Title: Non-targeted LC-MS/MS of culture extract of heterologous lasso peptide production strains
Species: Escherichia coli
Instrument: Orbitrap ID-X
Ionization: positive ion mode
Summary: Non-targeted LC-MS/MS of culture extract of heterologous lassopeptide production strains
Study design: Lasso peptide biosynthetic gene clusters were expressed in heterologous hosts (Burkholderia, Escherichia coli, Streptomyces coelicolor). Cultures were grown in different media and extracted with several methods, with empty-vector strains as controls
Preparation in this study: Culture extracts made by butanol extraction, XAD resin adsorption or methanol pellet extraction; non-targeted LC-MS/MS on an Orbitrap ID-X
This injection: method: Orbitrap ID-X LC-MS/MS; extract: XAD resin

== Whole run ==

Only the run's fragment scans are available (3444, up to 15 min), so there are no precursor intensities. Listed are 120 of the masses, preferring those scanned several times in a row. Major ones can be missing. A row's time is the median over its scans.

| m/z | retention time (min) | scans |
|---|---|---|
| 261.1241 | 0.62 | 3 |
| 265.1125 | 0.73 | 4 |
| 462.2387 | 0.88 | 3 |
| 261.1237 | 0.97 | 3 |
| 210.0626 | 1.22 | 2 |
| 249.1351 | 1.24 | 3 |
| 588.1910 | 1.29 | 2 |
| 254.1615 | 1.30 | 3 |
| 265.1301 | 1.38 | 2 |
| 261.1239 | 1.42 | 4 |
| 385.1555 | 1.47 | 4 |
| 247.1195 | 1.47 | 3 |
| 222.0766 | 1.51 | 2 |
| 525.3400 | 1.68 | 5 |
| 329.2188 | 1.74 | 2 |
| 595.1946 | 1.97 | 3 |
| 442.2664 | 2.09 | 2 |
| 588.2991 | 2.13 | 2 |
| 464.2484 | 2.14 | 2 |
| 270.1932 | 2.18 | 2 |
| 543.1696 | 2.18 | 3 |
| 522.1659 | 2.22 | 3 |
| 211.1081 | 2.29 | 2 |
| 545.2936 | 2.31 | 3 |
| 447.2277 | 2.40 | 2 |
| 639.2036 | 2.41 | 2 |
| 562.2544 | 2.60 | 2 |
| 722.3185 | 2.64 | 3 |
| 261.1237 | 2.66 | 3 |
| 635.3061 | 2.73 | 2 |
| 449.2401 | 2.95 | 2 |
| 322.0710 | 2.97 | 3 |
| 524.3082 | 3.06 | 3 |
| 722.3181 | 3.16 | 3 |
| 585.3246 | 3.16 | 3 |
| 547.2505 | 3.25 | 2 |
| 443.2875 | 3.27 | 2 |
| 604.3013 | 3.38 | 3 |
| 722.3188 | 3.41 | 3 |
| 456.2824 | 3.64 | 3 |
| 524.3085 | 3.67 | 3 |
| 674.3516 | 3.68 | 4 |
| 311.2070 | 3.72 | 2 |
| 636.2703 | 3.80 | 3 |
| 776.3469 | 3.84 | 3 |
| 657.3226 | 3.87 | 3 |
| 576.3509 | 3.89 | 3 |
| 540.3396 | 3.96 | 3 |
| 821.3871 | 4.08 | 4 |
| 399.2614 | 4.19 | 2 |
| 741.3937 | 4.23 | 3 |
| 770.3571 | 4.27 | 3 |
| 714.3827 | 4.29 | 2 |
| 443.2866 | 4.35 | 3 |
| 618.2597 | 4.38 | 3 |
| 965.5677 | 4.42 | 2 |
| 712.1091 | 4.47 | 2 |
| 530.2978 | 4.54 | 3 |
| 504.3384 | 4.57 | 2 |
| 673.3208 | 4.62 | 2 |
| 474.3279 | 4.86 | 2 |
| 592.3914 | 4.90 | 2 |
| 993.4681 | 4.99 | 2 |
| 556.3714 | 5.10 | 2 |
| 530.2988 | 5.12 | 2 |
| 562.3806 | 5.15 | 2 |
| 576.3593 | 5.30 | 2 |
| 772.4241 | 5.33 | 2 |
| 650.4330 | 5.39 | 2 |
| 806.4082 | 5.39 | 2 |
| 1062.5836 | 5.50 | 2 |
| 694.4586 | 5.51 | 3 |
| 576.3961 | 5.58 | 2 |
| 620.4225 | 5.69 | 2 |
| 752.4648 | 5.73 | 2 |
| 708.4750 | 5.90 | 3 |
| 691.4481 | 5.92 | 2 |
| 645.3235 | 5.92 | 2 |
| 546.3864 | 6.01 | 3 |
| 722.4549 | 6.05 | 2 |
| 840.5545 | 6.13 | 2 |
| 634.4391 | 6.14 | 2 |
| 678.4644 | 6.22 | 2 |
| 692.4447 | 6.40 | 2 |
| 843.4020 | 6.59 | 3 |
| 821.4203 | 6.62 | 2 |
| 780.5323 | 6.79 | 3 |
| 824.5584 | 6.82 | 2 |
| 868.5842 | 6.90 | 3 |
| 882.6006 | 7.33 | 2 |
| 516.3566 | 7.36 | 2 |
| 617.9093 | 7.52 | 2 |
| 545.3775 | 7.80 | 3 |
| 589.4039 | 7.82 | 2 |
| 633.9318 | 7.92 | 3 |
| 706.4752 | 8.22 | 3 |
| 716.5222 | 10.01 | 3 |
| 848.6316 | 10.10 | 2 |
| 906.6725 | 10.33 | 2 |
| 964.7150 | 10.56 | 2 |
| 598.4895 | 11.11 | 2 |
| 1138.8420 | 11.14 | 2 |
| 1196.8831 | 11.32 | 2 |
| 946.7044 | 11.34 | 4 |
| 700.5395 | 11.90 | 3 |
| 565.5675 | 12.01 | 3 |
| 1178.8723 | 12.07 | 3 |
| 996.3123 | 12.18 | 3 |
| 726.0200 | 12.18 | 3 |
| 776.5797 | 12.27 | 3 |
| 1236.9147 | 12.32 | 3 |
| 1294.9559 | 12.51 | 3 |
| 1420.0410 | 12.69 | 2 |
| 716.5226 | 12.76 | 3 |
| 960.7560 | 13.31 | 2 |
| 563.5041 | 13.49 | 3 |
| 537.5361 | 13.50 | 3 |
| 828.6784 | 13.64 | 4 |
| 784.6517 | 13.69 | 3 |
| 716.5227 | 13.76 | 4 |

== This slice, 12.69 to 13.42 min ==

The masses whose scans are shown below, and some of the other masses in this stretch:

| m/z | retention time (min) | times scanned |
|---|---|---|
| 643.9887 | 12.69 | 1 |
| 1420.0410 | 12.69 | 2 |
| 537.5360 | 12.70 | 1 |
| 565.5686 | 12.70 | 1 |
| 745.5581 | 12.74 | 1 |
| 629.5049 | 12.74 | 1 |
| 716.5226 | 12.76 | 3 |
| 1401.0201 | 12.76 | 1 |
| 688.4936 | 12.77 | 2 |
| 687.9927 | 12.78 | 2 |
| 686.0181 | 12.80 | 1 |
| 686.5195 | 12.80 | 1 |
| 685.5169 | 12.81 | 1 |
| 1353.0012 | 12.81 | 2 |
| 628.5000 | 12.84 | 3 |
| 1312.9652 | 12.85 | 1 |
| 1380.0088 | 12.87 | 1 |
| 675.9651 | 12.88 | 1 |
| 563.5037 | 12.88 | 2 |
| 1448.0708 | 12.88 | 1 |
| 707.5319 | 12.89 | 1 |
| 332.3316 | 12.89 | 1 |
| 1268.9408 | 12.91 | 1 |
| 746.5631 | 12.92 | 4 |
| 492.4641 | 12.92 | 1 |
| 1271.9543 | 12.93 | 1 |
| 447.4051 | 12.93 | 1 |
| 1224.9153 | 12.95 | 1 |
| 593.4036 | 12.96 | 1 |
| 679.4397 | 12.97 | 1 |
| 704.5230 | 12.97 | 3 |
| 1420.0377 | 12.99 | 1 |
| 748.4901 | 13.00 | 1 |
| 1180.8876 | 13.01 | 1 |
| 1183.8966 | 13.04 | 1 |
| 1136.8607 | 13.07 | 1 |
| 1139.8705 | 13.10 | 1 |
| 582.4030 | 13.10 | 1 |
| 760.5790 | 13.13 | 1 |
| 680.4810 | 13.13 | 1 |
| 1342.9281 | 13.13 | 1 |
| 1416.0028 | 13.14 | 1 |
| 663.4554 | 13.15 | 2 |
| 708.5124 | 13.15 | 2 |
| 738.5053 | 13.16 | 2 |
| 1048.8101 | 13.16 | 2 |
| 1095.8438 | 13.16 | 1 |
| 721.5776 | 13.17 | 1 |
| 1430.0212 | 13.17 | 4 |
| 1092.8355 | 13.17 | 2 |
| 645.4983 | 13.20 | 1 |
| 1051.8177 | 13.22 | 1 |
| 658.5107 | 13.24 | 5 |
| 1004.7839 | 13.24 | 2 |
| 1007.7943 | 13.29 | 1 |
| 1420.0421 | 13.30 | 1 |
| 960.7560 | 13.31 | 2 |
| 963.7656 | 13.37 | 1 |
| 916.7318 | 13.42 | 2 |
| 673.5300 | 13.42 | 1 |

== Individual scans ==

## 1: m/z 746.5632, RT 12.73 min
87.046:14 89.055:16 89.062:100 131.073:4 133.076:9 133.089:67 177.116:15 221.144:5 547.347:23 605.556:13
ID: Best ion formula, uncertain: C37H80NO13+. Much of the strong signal is not assigned to this ion.

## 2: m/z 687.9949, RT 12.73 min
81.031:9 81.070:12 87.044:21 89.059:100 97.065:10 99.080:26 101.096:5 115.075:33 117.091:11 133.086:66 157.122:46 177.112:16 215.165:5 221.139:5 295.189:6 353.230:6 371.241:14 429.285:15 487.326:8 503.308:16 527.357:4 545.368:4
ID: Low-mass fragments fit 157.122 C9H17O2+, 89.059 C4H9O2+, 87.044 C4H7O2+, 81.070 C6H9+. Often a marker: 89.059 (polyethylene glycol unit); isomers are possible.

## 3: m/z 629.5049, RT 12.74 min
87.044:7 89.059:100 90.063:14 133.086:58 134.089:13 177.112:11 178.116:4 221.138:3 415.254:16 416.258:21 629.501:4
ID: Tentatively CCCCCCCCCCCCCCOCCOCCOCCOCCOCCOCCOCCOCCOCCO or a related isomer (C32H66O10, [M+NH4]+). What was isolated is the M+1 isotope of that ion. Confidence 0.58.

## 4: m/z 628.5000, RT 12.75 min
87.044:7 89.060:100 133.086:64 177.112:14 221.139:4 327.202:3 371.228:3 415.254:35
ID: Tentatively CCCCCCCCCCCCCCOCCOCCOCCOCCOCCOCCOCCOCCOCCO or a related isomer (C32H66O10, [M+NH4]+). Confidence 0.65.
Peak assignments:
- 87.044 C4H7O2+
- 89.060 C4H9O2+
- 177.112 C8H17O4+
- 415.254 C18H39O10+

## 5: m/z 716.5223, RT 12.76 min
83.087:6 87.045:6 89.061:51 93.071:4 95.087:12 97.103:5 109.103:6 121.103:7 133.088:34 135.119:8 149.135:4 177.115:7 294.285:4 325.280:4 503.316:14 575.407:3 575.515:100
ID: Likely formula C39H74NO8P ([M+H]+, ion C39H75NO8P+). Confidence 0.77.
Peak assignments:
- 575.515 C34H72O4P+

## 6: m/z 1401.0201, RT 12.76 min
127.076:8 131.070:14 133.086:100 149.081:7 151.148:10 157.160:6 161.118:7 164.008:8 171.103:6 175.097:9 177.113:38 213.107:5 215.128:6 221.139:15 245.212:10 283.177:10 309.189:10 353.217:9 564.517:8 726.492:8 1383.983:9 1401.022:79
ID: Low-mass fragments fit 151.148 C11H19+, 131.070 C6H11O3+, 127.076 C7H11O2+.

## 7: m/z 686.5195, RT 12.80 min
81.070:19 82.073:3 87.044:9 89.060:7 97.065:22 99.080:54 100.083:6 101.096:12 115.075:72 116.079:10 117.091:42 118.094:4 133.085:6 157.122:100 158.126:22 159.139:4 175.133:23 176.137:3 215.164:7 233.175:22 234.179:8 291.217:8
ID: Low-mass fragments fit 157.122 C9H17O2+, 117.091 C6H13O2+, 115.075 C6H11O2+, 101.096 C6H13O+, 89.060 C4H9O2+, 87.044 C4H7O2+, 81.070 C6H9+. Ranked ion formulas (unconfirmed): C38H72NO9+, score 0.35.

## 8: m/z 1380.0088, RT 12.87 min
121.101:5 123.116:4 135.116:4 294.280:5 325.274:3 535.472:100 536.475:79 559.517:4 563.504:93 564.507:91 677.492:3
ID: Best ion formula, uncertain: C74H145N2O16P2+. This ion alone may not settle the call. Much of the strong signal is not assigned to this ion.

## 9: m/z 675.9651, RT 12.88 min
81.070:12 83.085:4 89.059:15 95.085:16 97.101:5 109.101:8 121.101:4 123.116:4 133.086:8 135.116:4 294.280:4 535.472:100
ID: Low-mass fragments fit 109.101 C8H13+, 95.085 C7H11+, 89.059 C4H9O2+, 81.070 C6H9+.

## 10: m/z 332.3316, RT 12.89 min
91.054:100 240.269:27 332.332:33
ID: Tentatively Benzyl-dimethyl-tetradecylammonium, CCCCCCCCCCCCCC[N+](C)(C)Cc1ccccc1 or a related isomer (C23H42N, [M]+). Confidence 0.67.
Structure candidates for C23H42N [M]+, most likely first:
- Benzyl-dimethyl-tetradecylammonium, CCCCCCCCCCCCCC[N+](C)(C)Cc1ccccc1 (32%)
- none of these (68%)
Peak assignments:
- 91.054 C7H7+
- 240.269 C16H34N+ loss of C7H8
- 332.332 precursor

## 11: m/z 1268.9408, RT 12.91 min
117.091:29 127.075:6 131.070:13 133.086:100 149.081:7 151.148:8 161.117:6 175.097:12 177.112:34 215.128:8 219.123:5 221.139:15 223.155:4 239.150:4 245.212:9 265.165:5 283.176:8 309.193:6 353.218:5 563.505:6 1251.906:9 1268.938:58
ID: Low-mass fragments fit 161.117 C8H17O3+, 151.148 C11H19+, 131.070 C6H11O3+, 127.075 C7H11O2+, 117.091 C6H13O2+.

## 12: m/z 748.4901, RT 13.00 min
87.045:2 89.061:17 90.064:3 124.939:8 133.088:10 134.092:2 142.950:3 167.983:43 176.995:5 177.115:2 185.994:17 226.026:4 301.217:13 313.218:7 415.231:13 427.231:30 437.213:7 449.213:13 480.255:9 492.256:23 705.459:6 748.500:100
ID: Ranked ion formulas (unconfirmed): C40H72NNaO8P+, score 0.36.

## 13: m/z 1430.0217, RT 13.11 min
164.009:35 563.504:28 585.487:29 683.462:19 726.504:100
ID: Best ion formula, uncertain: C76H148N2NaO16P2+. Much of the strong signal is not assigned to this ion.

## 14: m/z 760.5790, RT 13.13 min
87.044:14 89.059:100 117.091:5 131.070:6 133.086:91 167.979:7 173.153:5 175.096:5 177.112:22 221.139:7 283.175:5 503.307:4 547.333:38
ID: Likely formula C38H78O13 ([M+NH4]+, ion C38H82NO13+). Confidence 0.80.
Structure candidates for C38H78O13 [M+NH4]+, most likely first:
- CCCCCCCCCCCCCCOCCOCCOCCOCCOCCOCCOCCOCCOCCOCCOCCOCCO (36%)
- CCCCCCCCCCCCC(C)OCCOCCOCCOCCOCCOCCOCCOCCOCCOCCOCCOCCO (in silico) (3%)
- none of these (61%)
Peak assignments:
- 87.044 C4H7O2+
- 89.059 C4H9O2+
- 117.091 C6H13O2+
- 131.070 C6H11O3+
- 173.153 C10H21O2+
- 175.096 C8H15O4+
- 177.112 C8H17O4+
- 221.139 C10H21O5+
- 283.175 C12H27O7+
- 503.307 C22H47O12+
- 547.333 C24H51O13+

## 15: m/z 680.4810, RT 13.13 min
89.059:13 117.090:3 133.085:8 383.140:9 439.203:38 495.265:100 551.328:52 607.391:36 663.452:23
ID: Tentatively Tris(2,4-di-tert-butylphenyl)phosphate, CC(C)(C)c1ccc(OP(=O)(Oc2ccc(C(C)(C)C)cc2C(C)(C)C)Oc2ccc(C(C)(C)C)cc2C(C)(C)C)c(C(C)(C)C)c1 (C42H63O4P, [M+NH4]+). Confidence 0.62.
Structure candidates for C42H63O4P [M+NH4]+, most likely first:
- Tris(2,4-di-tert-butylphenyl)phosphate, CC(C)(C)c1ccc(OP(=O)(Oc2ccc(C(C)(C)C)cc2C(C)(C)C)Oc2ccc(C(C)(C)C)cc2C(C)(C)C)c(C(C)(C)C)c1 (62%)
- none of these (38%)
Peak assignments:
- 383.140 C22H24O4P+
- 439.203 C26H32O4P+
- 495.265 C30H40O4P+
- 551.328 C34H48O4P+
- 607.391 C38H56O4P+ loss of C4H11N
- 663.452 C42H64O4P+ loss of NH3

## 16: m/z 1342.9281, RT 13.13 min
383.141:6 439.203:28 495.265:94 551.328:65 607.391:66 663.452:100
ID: Elutes with scan 15, and the two masses fit one molecule, C42H63O4P, as [M+NH4]+ there and [2M+NH4]+ here. So this ion is probably C84H130NO8P2+.

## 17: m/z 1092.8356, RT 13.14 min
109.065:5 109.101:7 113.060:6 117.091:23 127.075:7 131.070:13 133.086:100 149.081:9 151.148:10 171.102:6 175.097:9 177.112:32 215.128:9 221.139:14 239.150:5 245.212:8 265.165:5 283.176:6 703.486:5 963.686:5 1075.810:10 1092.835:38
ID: Low-mass fragments fit 171.102 C9H15O3+, 151.148 C11H19+, 131.070 C6H11O3+, 127.075 C7H11O2+, 117.091 C6H13O2+, 113.060 C6H9O2+, 109.101 C8H13+.

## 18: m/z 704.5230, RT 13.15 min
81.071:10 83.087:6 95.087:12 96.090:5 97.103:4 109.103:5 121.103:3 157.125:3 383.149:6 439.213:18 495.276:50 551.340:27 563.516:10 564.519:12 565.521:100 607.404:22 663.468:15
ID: Best ion formula, uncertain: C38H75NO8P+.

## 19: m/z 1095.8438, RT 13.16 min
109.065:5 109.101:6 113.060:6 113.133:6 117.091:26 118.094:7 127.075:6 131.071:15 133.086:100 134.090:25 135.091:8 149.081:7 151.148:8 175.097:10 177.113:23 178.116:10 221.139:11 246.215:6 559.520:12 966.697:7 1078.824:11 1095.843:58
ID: Best ion formula, uncertain: C58H120NaO16+. This ion alone may not settle the call. Confidence 0.64.
Peak assignments:
- 109.065 C7H9O+
- 109.101 C8H13+
- 113.060 C6H9O2+
- 113.133 C8H17+
- 117.091 C6H13O2+
- 127.075 C7H11O2+
- 131.071 C6H11O3+
- 149.081 C6H13O4+
- 151.148 C11H19+
- 175.097 C8H15O4+
- 1095.843 precursor

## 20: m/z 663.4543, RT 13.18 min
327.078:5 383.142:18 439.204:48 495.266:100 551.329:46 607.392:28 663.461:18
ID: Comes out with scan 15, and the two masses fit one molecule, C42H63O4P, as [M+NH4]+ there and [M+H]+ here. Putatively Tris(2,4-di-tert-butylphenyl)phosphate (C42H63O4P, [M+H]+): CC(C)(C)c1ccc(OP(=O)(Oc2ccc(C(C)(C)C)cc2C(C)(C)C)Oc2ccc(C(C)(C)C)cc2C(C)(C)C)c(C(C)(C)C)c1.
Peak assignments:
- 383.142 C22H24O4P+
- 439.204 C26H32O4P+
- 495.266 C30H40O4P+
- 551.329 C34H48O4P+
- 607.392 C38H56O4P+ loss of C4H8
- 663.461 precursor

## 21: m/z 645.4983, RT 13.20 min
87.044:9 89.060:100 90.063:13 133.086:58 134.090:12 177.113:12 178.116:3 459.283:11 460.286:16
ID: Likely formula C32H66O11 ([M+NH4]+, ion C32H70NO11+). What was isolated is the M+1 isotope of that ion. Confidence 0.83.

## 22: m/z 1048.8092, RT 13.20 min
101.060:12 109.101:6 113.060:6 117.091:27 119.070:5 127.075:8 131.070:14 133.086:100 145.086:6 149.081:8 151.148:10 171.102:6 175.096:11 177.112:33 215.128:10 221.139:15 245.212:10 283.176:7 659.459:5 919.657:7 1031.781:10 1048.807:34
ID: Precursor loses NH3 to 1031.781. Low-mass fragments fit 171.102 C9H15O3+, 151.148 C11H19+, 145.086 C7H13O3+, 131.070 C6H11O3+, 127.075 C7H11O2+, 119.070 C5H11O3+, 117.091 C6H13O2+, 113.060 C6H9O2+, 109.101 C8H13+.

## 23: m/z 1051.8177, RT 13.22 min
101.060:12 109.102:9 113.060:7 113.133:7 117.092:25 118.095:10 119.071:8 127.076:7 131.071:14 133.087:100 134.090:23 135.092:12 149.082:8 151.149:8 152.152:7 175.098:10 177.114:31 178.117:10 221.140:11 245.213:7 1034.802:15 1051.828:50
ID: Low-mass fragments fit 151.149 C11H19+, 135.092 C8H11N2+, 127.076 C7H11O2+, 119.071 C5H11O3+, 113.133 C8H17+, 113.060 C6H9O2+, 109.102 C8H13+, 101.060 C5H9O2+.

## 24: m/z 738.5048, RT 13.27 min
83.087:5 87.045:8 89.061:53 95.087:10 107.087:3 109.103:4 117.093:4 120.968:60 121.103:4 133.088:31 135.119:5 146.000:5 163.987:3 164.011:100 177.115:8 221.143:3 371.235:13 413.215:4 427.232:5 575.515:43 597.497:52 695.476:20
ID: Likely formula C39H74NO8P ([M+Na]+, ion C39H74NNaO8P+). Confidence 0.76.
Peak assignments:
- 120.968 C2H2O4P+
- 146.000 C4H5NO3P+
- 575.515 C34H72O4P+
- 597.497 C34H71NaO4P+

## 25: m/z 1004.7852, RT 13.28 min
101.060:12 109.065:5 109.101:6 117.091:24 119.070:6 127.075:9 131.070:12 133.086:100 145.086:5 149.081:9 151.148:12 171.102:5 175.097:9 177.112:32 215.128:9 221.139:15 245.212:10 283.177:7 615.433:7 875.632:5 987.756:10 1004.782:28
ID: Precursor loses NH3 to 987.756. Low-mass fragments fit 171.102 C9H15O3+, 151.148 C11H19+, 145.086 C7H13O3+, 131.070 C6H11O3+, 127.075 C7H11O2+, 119.070 C5H11O3+, 117.091 C6H13O2+, 109.101 C8H13+, 101.060 C5H9O2+.

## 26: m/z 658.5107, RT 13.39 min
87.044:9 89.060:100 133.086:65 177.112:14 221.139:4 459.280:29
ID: Likely formula C33H68O11 ([M+NH4]+, ion C33H72NO11+). Confidence 0.78. Class: Organooxygen compounds.
Structure candidates for C33H68O11 [M+NH4]+, most likely first:
- C13-Alcohol-10-ethoxylate, CCCCCCCCCCCCCOCCOCCOCCOCCOCCOCCOCCOCCOCCOCCO (23%)
- CCCCCCCCCCCC(C)OCCOCCOCCOCCOCCOCCOCCOCCOCCOCCO (20%)
- CC(C)CCCCCCCCCCOCCOCCOCCOCCOCCOCCOCCOCCOCCOCCO (5%)
- none of these (52%)
Peak assignments:
- 87.044 C4H7O2+
- 89.060 C4H9O2+
- 177.112 C8H17O4+
- 459.280 C20H43O11+

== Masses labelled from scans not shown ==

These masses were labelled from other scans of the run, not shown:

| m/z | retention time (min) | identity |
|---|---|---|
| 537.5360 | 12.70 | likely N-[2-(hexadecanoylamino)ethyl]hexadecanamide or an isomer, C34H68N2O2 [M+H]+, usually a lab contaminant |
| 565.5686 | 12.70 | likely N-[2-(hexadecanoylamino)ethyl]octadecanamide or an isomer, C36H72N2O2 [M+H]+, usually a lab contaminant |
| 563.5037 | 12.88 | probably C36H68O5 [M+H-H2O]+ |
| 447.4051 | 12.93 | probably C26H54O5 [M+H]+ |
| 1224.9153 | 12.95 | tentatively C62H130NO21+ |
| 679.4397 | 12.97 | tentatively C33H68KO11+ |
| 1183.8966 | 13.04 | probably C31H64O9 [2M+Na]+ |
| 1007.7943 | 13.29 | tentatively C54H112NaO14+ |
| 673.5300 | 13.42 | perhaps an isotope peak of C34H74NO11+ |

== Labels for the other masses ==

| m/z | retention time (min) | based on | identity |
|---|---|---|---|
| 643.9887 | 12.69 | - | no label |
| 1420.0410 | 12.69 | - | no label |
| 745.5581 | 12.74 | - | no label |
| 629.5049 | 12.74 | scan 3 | perhaps an isotope peak of C32H70NO10+ |
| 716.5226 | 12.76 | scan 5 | probably C39H74NO8P [M+H]+ |
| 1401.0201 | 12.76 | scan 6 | no label |
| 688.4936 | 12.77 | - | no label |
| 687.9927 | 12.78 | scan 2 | no label |
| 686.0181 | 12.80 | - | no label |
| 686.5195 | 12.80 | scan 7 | no label |
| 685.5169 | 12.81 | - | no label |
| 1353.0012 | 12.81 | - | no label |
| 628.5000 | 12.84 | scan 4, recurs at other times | tentatively CCCCCCCCCCCCCCOCCOCCOCCOCCOCCOCCOCCOCCOCCO or an isomer, C32H66O10 [M+NH4]+, usually a lab contaminant (perhaps background, or a peak's tail) |
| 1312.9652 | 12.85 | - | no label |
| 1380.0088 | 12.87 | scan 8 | tentatively C74H145N2O16P2+ (the spectrum may be mixed) |
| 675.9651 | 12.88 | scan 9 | no label |
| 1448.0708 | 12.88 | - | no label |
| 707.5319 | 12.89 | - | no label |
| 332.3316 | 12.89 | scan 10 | tentatively Benzyl-dimethyl-tetradecylammonium or an isomer, C23H42N [M]+, usually a lab contaminant |
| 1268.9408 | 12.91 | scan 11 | no label |
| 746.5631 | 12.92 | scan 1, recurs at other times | tentatively C37H80NO13+ (the spectrum may be mixed) (perhaps background, or a peak's tail) |
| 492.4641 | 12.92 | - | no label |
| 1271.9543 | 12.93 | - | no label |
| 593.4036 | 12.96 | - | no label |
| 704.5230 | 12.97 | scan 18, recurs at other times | tentatively C38H75NO8P+ (perhaps background, or a peak's tail) |
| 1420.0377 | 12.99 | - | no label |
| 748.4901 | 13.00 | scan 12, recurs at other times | no label (perhaps background, or a peak's tail) |
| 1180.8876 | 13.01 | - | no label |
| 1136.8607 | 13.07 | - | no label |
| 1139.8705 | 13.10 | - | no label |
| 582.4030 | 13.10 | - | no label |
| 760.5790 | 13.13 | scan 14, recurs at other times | probably C38H78O13 [M+NH4]+ (perhaps background, or a peak's tail) |
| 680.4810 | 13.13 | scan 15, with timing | probably [M+NH4]+ of the molecule that gives 663.4554 (putatively Tris(2,4-di-tert-butylphenyl)phosphate), usually a lab contaminant |
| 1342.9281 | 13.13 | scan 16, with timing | probably [2M+NH4]+ of the molecule that gives 663.4554 (putatively Tris(2,4-di-tert-butylphenyl)phosphate), usually a lab contaminant |
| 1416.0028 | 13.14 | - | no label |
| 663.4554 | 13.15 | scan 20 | putatively Tris(2,4-di-tert-butylphenyl)phosphate, C42H63O4P [M+H]+, usually a lab contaminant |
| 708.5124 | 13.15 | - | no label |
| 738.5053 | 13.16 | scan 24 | probably C39H74NO8P [M+Na]+ |
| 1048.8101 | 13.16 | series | likely an ethoxylated polymer, one of a series 44.026 Da apart in neutral mass |
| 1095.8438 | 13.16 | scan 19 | tentatively C58H120NaO16+ |
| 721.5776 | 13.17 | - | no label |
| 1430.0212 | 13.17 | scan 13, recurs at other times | tentatively C76H148N2NaO16P2+ (the spectrum may be mixed) (perhaps background, or a peak's tail) |
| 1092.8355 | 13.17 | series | likely an ethoxylated polymer, one of a series 44.026 Da apart in neutral mass |
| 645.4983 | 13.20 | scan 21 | perhaps an isotope peak of C32H70NO11+ |
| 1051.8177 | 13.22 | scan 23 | no label |
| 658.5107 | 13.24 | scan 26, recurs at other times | probably C33H68O11 [M+NH4]+ (perhaps background, or a peak's tail) |
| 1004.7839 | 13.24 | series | likely an ethoxylated polymer, one of a series 44.026 Da apart in neutral mass |
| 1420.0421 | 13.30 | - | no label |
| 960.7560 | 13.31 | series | likely an ethoxylated polymer, one of a series 44.026 Da apart in neutral mass |
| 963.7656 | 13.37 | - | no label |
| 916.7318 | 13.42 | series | likely an ethoxylated polymer, one of a series 44.026 Da apart in neutral mass |

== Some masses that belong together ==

- At 13.15 min, 3 masses probably come from one molecule, putatively Tris(2,4-di-tert-butylphenyl)phosphate (C42H63O4P), usually a lab contaminant: 663.4554 [M+H]+, 680.4810 [M+NH4]+ and 1342.9281 [2M+NH4]+.